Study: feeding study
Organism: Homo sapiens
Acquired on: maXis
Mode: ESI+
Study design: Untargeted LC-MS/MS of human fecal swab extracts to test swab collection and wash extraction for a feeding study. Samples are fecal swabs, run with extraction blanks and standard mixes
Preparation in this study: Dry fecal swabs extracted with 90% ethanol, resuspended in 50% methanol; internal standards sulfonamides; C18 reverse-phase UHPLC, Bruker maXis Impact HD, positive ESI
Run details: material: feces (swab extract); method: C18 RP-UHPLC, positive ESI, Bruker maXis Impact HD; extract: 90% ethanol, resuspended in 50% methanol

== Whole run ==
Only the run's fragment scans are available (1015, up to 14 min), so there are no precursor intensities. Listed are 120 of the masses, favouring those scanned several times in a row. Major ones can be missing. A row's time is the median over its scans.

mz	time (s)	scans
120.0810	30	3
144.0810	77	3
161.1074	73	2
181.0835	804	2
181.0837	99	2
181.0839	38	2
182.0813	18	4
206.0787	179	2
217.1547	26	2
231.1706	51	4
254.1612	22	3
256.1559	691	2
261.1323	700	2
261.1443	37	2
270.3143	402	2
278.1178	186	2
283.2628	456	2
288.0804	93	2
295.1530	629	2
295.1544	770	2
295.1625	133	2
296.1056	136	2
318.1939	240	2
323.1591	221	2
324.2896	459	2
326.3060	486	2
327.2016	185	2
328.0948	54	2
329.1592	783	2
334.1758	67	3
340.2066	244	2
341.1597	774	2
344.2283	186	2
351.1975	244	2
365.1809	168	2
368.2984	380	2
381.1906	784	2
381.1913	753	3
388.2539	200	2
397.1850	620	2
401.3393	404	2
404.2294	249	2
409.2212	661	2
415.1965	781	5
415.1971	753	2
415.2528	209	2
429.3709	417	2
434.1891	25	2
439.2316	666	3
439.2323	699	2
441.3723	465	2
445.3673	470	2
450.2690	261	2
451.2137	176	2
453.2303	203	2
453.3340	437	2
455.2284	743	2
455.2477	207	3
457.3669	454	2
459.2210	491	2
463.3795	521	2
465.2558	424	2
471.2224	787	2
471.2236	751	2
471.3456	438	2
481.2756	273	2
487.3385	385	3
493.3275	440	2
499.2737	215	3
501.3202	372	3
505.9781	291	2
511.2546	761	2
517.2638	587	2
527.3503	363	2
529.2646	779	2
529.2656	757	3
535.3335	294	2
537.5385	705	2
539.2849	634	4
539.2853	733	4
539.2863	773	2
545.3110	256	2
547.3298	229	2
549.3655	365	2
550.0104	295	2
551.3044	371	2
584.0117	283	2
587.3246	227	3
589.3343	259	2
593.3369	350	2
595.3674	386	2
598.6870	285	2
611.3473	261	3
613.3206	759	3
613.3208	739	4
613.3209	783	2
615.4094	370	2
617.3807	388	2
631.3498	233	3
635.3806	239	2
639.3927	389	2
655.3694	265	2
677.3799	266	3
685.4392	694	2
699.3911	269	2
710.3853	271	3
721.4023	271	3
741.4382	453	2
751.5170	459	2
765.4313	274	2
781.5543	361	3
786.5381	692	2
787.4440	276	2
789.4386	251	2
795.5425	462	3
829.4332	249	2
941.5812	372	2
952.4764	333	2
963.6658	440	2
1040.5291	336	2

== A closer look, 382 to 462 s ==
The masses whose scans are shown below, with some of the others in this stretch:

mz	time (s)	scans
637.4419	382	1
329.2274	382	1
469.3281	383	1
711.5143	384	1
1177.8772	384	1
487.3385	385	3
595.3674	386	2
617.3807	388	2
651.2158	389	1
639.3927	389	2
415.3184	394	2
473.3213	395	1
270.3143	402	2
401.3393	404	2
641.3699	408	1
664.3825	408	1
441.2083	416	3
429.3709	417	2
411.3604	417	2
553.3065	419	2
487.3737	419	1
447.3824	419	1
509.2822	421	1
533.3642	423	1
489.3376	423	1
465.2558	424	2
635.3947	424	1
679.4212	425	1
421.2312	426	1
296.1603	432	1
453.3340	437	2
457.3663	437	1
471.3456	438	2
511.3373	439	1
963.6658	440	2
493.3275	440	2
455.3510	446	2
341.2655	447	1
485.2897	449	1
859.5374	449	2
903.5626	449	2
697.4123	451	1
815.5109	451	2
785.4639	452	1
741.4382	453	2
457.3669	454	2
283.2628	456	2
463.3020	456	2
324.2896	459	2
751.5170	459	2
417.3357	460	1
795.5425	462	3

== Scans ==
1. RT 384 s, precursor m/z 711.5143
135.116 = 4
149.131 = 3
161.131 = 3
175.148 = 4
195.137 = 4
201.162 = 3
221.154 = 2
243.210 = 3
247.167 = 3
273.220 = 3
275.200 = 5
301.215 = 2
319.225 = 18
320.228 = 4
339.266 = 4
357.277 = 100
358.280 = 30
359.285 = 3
Candidate ion formulas, none certain: C37H76O10P+ 0.11.

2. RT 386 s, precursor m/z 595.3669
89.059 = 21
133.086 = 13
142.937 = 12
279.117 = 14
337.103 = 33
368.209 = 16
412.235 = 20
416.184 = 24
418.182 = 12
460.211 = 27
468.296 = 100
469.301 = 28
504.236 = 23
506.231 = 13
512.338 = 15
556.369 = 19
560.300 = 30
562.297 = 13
Fragments with one fitting formula: 89.059 C4H9O2+.

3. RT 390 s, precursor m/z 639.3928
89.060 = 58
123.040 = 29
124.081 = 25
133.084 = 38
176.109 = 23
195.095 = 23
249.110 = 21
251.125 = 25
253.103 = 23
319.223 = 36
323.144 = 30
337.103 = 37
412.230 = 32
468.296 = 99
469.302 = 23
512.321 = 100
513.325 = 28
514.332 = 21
Fragments with one fitting formula: 89.060 C4H9O2+.

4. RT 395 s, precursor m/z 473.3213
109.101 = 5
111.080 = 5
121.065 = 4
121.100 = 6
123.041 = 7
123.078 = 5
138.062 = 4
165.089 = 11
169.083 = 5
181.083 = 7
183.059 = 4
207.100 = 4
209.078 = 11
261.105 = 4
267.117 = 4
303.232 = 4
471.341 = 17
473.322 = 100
Unknown.

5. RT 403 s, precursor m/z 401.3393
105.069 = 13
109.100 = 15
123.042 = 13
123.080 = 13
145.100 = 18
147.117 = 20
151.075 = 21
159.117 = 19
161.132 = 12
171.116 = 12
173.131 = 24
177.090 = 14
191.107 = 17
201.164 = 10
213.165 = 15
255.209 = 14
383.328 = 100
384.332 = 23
Tentative composition C27H45O2+. Likely class: Steroids and steroid derivatives.
Peaks:
105.069: C8H9+
109.100: C8H13+
123.080: C8H11O+
145.100: C11H13+
147.117: C11H15+
151.075: C9H11O2+
159.117: C12H15+
161.132: C12H17+
171.116: C13H15+
173.131: C13H17+
177.090: C11H13O2+
191.107: C12H15O2+
201.164: C15H21+
213.165: C16H21+
255.209: C19H27+
383.328: C27H43O+

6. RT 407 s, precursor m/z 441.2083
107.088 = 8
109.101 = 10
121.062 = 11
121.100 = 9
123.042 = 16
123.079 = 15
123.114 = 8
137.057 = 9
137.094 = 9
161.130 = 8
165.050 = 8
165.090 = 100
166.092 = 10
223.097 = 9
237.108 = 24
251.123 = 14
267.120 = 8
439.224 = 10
Tentative composition C20H34NaO9+. This spectrum alone may not be enough to confirm it.
Peaks:
109.101: C8H13+
121.062: C6H10NaO+
123.042: C5H8NaO2+
137.057: C6H10NaO2+
137.094: C7H14NaO+
223.097: C12H15O4+
237.108: C11H18NaO4+
251.123: C12H20NaO4+

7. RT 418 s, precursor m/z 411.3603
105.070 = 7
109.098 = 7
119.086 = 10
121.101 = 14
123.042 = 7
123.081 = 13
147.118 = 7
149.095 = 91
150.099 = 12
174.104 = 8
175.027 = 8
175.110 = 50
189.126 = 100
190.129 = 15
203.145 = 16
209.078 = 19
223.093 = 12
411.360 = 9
Ion C29H47O+, likely [M+H]+ of C29H46O; structure open. Likely class: Prenol lipids.
Candidates, with the chance of each:
CC(C)=CCCC(C)CCCC(C)=CCCC1(C)CCc2cc(C)c(C)c(C)c2O1 as [M+H]+ (9%)
CC(C)=CCCC(C)CCCC(C)CCCC1(C)CCc2c(C)c(O)c(C)c(C)c2O1 as [M+H-H2O]+ (6%)
CC(C)=CCCC(C)CCCC(C)=CCCC1(C)CCc2c(C)cc(C)c(C)c2O1 as [M+H]+ (in silico) (3%)
other (82%)
Peaks:
105.070: C8H9+
119.086: C9H11+
121.101: C9H13+
123.081: C8H11O+
147.118: C11H15+
149.095: C10H13O+
175.110: C12H15O+
189.126: C13H17O+
203.145: C14H19O+
411.360: C29H47O+ precursor

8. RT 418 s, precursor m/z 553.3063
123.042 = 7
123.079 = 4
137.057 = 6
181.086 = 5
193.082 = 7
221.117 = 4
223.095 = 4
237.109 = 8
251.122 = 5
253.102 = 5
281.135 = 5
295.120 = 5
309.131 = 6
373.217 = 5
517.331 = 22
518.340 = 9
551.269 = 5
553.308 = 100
Precursor loses HCl to 517.331.

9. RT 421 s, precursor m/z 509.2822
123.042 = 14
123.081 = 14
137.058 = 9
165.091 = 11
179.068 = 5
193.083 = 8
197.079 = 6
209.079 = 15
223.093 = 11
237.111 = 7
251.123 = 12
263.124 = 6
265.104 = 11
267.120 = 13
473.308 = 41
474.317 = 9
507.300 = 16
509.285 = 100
Precursor loses HCl to 473.308.

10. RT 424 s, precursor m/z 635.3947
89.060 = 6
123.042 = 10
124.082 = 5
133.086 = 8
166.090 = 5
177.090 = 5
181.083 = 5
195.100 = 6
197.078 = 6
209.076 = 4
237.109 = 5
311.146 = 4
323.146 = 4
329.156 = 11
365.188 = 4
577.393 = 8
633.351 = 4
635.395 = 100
Fragments with one fitting formula: 89.060 C4H9O2+.

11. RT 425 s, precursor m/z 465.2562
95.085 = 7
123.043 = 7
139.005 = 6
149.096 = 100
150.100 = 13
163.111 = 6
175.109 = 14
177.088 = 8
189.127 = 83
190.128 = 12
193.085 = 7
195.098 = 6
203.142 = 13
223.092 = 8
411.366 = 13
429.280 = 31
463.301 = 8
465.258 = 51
Precursor loses HCl to 429.280.

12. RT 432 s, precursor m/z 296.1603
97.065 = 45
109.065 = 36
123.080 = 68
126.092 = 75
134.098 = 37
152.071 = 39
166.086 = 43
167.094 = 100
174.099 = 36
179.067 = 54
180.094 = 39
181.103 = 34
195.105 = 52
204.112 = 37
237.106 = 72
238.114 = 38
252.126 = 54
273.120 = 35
Unassigned.

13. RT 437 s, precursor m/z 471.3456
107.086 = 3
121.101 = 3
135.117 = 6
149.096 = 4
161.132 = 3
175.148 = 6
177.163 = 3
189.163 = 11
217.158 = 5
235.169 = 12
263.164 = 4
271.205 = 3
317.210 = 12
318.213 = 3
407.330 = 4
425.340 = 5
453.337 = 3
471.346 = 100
Composition C30H47O4+; not identified further.
Peaks:
107.086: C8H11+
121.101: C9H13+
135.117: C10H15+
149.096: C10H13O+
161.132: C12H17+
175.148: C13H19+
177.163: C13H21+
189.163: C14H21+
217.158: C15H21O+
235.169: C15H23O2+
263.164: C16H23O3+
271.205: C19H27O+
317.210: C20H29O3+
407.330: C29H43O+
425.340: C29H45O2+
453.337: C30H45O3+
471.346: C30H47O4+ precursor

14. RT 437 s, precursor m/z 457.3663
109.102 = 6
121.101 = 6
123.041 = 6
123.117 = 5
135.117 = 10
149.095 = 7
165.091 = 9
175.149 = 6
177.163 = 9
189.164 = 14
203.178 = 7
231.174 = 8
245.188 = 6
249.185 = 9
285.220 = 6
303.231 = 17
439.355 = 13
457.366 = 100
Ion C30H49O3+, likely [M+H]+ of C30H48O3; structure open. Likely class: Prenol lipids.
Peaks:
109.102: C8H13+
121.101: C9H13+
123.117: C9H15+
135.117: C10H15+
149.095: C10H13O+
165.091: C10H13O2+
175.149: C13H19+
177.163: C13H21+
189.164: C14H21+
203.178: C15H23+
231.174: C16H23O+
245.188: C17H25O+
249.185: C16H25O2+
285.220: C20H29O+
303.231: C20H31O2+
439.355: C30H47O2+
457.366: C30H49O3+ precursor

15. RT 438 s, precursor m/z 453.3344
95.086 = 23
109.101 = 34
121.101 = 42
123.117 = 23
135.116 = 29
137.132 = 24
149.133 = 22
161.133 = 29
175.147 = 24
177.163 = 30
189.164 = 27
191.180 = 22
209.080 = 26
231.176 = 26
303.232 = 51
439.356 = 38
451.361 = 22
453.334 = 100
Tentative composition C30H45O3+.
Peaks:
95.086: C7H11+
109.101: C8H13+
121.101: C9H13+
123.117: C9H15+
135.116: C10H15+
137.132: C10H17+
149.133: C11H17+
161.133: C12H17+
175.147: C13H19+
177.163: C13H21+
189.164: C14H21+
191.180: C14H23+
231.176: C16H23O+
303.232: C20H31O2+
453.334: C30H45O3+ precursor

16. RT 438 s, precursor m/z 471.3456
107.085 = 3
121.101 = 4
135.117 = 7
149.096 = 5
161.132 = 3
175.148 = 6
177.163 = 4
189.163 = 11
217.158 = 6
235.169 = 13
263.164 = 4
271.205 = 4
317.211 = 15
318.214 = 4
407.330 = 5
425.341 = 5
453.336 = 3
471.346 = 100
Composition C30H47O4+; not identified further.
Peaks:
107.085: C8H11+
121.101: C9H13+
135.117: C10H15+
149.096: C10H13O+
161.132: C12H17+
175.148: C13H19+
177.163: C13H21+
189.163: C14H21+
217.158: C15H21O+
235.169: C15H23O2+
263.164: C16H23O3+
271.205: C19H27O+
317.211: C20H29O3+
407.330: C29H43O+
425.341: C29H45O2+
453.336: C30H45O3+
471.346: C30H47O4+ precursor

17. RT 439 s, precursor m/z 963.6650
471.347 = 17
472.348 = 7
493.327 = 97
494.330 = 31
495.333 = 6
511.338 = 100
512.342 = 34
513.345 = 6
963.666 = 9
Composition C60H92NaO8+; not identified further. Likely class: Prenol lipids.

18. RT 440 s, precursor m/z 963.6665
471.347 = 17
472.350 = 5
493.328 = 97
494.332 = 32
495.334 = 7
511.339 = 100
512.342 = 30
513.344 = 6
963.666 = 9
Composition C60H92NaO8+; not identified further. Likely class: Prenol lipids.

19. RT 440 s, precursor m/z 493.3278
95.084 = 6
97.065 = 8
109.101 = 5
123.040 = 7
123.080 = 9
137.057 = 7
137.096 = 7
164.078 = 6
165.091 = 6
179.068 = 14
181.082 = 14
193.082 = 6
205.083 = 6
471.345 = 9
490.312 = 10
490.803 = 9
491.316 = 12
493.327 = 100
Tentative composition C30H46NaO4+. Another ion of the same compound would help confirm this.
Peaks:
97.065: C6H9O+
109.101: C8H13+
123.040: C5H8NaO2+
137.057: C6H10NaO2+
137.096: C9H13O+
165.091: C10H13O2+
181.082: C8H14NaO3+
193.082: C9H14NaO3+
205.083: C10H14NaO3+
493.327: C30H46NaO4+ precursor

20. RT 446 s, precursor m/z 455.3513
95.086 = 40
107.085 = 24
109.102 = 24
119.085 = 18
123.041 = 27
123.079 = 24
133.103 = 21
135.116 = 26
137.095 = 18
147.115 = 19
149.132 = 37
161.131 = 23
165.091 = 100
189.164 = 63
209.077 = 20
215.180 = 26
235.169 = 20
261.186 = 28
Composition C30H47O3+; not identified further. Likely class: Prenol lipids.
Candidates for C30H46O3 [M+H]+, with the chance of each:
Katononic acid, CC1(C(=O)O)CCC2(C)CCC3(C)C(=CCC4C5(C)CCC(=O)C(C)(C)C5CCC43C)C2C1 (6%)
Betulonic acid, C=C(C)C1CCC2(C(=O)O)CCC3(C)C(CCC4C5(C)CCC(=O)C(C)(C)C5CCC43C)C12 (4%)
other (90%)
Peaks:
95.086: C7H11+
107.085: C8H11+
109.102: C8H13+
119.085: C9H11+
123.079: C8H11O+
133.103: C10H13+
135.116: C10H15+
137.095: C9H13O+
147.115: C11H15+
149.132: C11H17+
161.131: C12H17+
165.091: C10H13O2+
189.164: C14H21+
215.180: C16H23+
235.169: C15H23O2+
261.186: C17H25O2+

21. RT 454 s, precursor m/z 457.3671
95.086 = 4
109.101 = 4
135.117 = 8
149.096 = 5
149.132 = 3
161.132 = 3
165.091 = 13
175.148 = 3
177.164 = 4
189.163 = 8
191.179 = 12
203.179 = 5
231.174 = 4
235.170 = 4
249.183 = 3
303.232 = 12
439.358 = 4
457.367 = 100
Composition C30H49O3+; not identified further.
Peaks:
95.086: C7H11+
109.101: C8H13+
135.117: C10H15+
149.096: C10H13O+
149.132: C11H17+
161.132: C12H17+
165.091: C10H13O2+
175.148: C13H19+
177.164: C13H21+
189.163: C14H21+
191.179: C14H23+
203.179: C15H23+
231.174: C16H23O+
235.170: C15H23O2+
249.183: C16H25O2+
303.232: C20H31O2+
439.358: C30H47O2+
457.367: C30H49O3+ precursor

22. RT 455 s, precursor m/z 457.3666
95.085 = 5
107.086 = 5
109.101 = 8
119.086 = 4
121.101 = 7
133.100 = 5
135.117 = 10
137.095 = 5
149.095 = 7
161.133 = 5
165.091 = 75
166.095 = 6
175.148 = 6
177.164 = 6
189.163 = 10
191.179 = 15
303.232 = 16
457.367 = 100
Composition C30H49O3+; not identified further. Likely class: Prenol lipids.
Peaks:
95.085: C7H11+
107.086: C8H11+
109.101: C8H13+
119.086: C9H11+
121.101: C9H13+
133.100: C10H13+
135.117: C10H15+
137.095: C9H13O+
149.095: C10H13O+
161.133: C12H17+
165.091: C10H13O2+
175.148: C13H19+
177.164: C13H21+
189.163: C14H21+
191.179: C14H23+
303.232: C20H31O2+
457.367: C30H49O3+ precursor

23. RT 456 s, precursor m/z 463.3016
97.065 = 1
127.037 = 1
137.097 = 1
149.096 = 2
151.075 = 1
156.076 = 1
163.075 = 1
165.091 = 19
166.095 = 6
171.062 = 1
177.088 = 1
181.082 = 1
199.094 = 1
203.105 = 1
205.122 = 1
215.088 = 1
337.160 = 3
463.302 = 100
Tentative composition C27H43O6+. This spectrum alone may not be enough to confirm it.
Peaks:
137.097: C9H13O+
149.096: C10H13O+
151.075: C9H11O2+
165.091: C10H13O2+
203.105: C13H15O2+
205.122: C13H17O2+
463.302: C27H43O6+ precursor

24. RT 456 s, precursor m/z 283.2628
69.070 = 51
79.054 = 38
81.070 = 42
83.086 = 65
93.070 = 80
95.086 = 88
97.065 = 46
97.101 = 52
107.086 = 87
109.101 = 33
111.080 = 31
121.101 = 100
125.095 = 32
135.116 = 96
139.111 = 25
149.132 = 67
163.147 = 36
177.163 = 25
Composition C18H35O2+; not identified further. Likely class: Fatty Acyls.
Peaks:
69.070: C5H9+
79.054: C6H7+
81.070: C6H9+
83.086: C6H11+
93.070: C7H9+
95.086: C7H11+
97.065: C6H9O+
97.101: C7H13+
107.086: C8H11+
109.101: C8H13+
111.080: C7H11O+
121.101: C9H13+
125.095: C8H13O+
135.116: C10H15+
139.111: C9H15O+
149.132: C11H17+

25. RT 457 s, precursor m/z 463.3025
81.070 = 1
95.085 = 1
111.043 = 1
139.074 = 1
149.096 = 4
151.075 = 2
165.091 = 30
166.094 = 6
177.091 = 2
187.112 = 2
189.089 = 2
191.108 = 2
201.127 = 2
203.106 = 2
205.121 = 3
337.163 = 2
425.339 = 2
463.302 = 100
Tentative composition C27H43O6+. This spectrum alone may not be enough to confirm it.
Peaks:
81.070: C6H9+
95.085: C7H11+
111.043: C6H7O2+
149.096: C10H13O+
151.075: C9H11O2+
165.091: C10H13O2+
177.091: C11H13O2+
187.112: C13H15O+
191.108: C12H15O2+
201.127: C14H17O+
203.106: C13H15O2+
205.121: C13H17O2+
337.163: C18H25O6+
463.302: C27H43O6+ precursor

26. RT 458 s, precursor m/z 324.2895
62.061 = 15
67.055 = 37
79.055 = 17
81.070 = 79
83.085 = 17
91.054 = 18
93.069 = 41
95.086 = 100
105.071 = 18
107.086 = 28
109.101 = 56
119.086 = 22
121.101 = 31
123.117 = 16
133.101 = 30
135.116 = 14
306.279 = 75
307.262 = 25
Composition C20H38NO2+; not identified further.
Peaks:
62.061: C2H8NO+
67.055: C5H7+
79.055: C6H7+
81.070: C6H9+
83.085: C6H11+
91.054: C7H7+
93.069: C7H9+
95.086: C7H11+
105.071: C8H9+
107.086: C8H11+
109.101: C8H13+
119.086: C9H11+
121.101: C9H13+
123.117: C9H15+
133.101: C10H13+
135.116: C10H15+
306.279: C20H36NO+
307.262: C20H35O2+

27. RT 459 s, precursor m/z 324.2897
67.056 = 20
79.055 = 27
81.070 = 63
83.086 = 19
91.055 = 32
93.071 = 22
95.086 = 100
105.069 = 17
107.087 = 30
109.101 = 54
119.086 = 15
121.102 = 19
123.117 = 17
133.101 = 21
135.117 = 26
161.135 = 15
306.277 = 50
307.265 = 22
Composition C20H38NO2+; not identified further.
Peaks:
67.056: C5H7+
79.055: C6H7+
81.070: C6H9+
83.086: C6H11+
91.055: C7H7+
93.071: C7H9+
95.086: C7H11+
105.069: C8H9+
107.087: C8H11+
109.101: C8H13+
119.086: C9H11+
121.102: C9H13+
123.117: C9H15+
133.101: C10H13+
135.117: C10H15+
306.277: C20H36NO+
307.265: C20H35O2+

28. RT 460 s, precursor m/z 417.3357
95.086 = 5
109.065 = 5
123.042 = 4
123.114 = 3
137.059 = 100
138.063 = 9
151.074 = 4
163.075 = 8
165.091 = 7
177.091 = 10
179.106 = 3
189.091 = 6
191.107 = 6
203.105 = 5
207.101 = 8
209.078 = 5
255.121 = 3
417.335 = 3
Composition C27H45O3+; not identified further.
Peaks:
95.086: C7H11+
109.065: C7H9O+
137.059: C8H9O2+
151.074: C9H11O2+
163.075: C10H11O2+
165.091: C10H13O2+
177.091: C11H13O2+
189.091: C12H13O2+
191.107: C12H15O2+
203.105: C13H15O2+
207.101: C12H15O3+
417.335: C27H45O3+ precursor

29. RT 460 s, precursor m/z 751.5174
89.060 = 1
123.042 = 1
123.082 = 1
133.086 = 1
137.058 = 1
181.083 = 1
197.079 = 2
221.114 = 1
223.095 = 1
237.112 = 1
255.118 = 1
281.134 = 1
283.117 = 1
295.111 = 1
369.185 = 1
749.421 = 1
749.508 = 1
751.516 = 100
Tentative composition C37H76NaO13+. Another ion of the same compound would help confirm this.
Peaks:
89.060: C4H9O2+
123.082: C8H11O+
133.086: C6H13O3+
255.118: C20H15+
751.516: C37H76NaO13+ precursor

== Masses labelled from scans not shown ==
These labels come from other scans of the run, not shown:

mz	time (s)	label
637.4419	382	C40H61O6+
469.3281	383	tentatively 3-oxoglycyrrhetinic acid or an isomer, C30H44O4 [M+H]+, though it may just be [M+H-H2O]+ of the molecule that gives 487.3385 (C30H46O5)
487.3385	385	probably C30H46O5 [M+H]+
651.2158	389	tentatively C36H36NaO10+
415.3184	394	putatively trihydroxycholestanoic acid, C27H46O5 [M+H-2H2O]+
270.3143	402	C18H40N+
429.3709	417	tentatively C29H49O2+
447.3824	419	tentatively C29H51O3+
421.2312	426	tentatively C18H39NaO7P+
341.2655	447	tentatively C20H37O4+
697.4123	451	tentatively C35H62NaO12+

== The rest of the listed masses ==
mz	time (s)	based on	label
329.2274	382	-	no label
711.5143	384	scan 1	no label
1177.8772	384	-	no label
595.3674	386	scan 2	no label
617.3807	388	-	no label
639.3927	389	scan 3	no label
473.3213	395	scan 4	no label
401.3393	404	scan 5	tentatively C27H45O2+
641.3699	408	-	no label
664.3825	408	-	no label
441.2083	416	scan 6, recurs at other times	tentatively C20H34NaO9+ (perhaps background, or a peak's tail)
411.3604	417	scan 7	probably C29H46O [M+H]+
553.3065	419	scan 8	no label
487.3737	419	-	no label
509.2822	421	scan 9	no label
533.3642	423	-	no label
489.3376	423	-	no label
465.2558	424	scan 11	no label
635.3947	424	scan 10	no label
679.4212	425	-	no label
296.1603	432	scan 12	no label
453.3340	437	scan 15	tentatively C30H45O3+
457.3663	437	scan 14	probably C30H48O3 [M+H]+
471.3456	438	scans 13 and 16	C30H47O4+
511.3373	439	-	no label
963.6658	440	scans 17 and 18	C60H92NaO8+
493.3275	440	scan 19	tentatively C30H46NaO4+
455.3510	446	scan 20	C30H47O3+
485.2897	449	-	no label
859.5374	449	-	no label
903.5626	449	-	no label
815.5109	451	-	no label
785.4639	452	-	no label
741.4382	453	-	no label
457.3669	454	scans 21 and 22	C30H49O3+
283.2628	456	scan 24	C18H35O2+
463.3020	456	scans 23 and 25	tentatively C27H43O6+
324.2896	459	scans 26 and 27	C20H38NO2+
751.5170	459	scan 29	tentatively C37H76NaO13+
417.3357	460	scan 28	C27H45O3+
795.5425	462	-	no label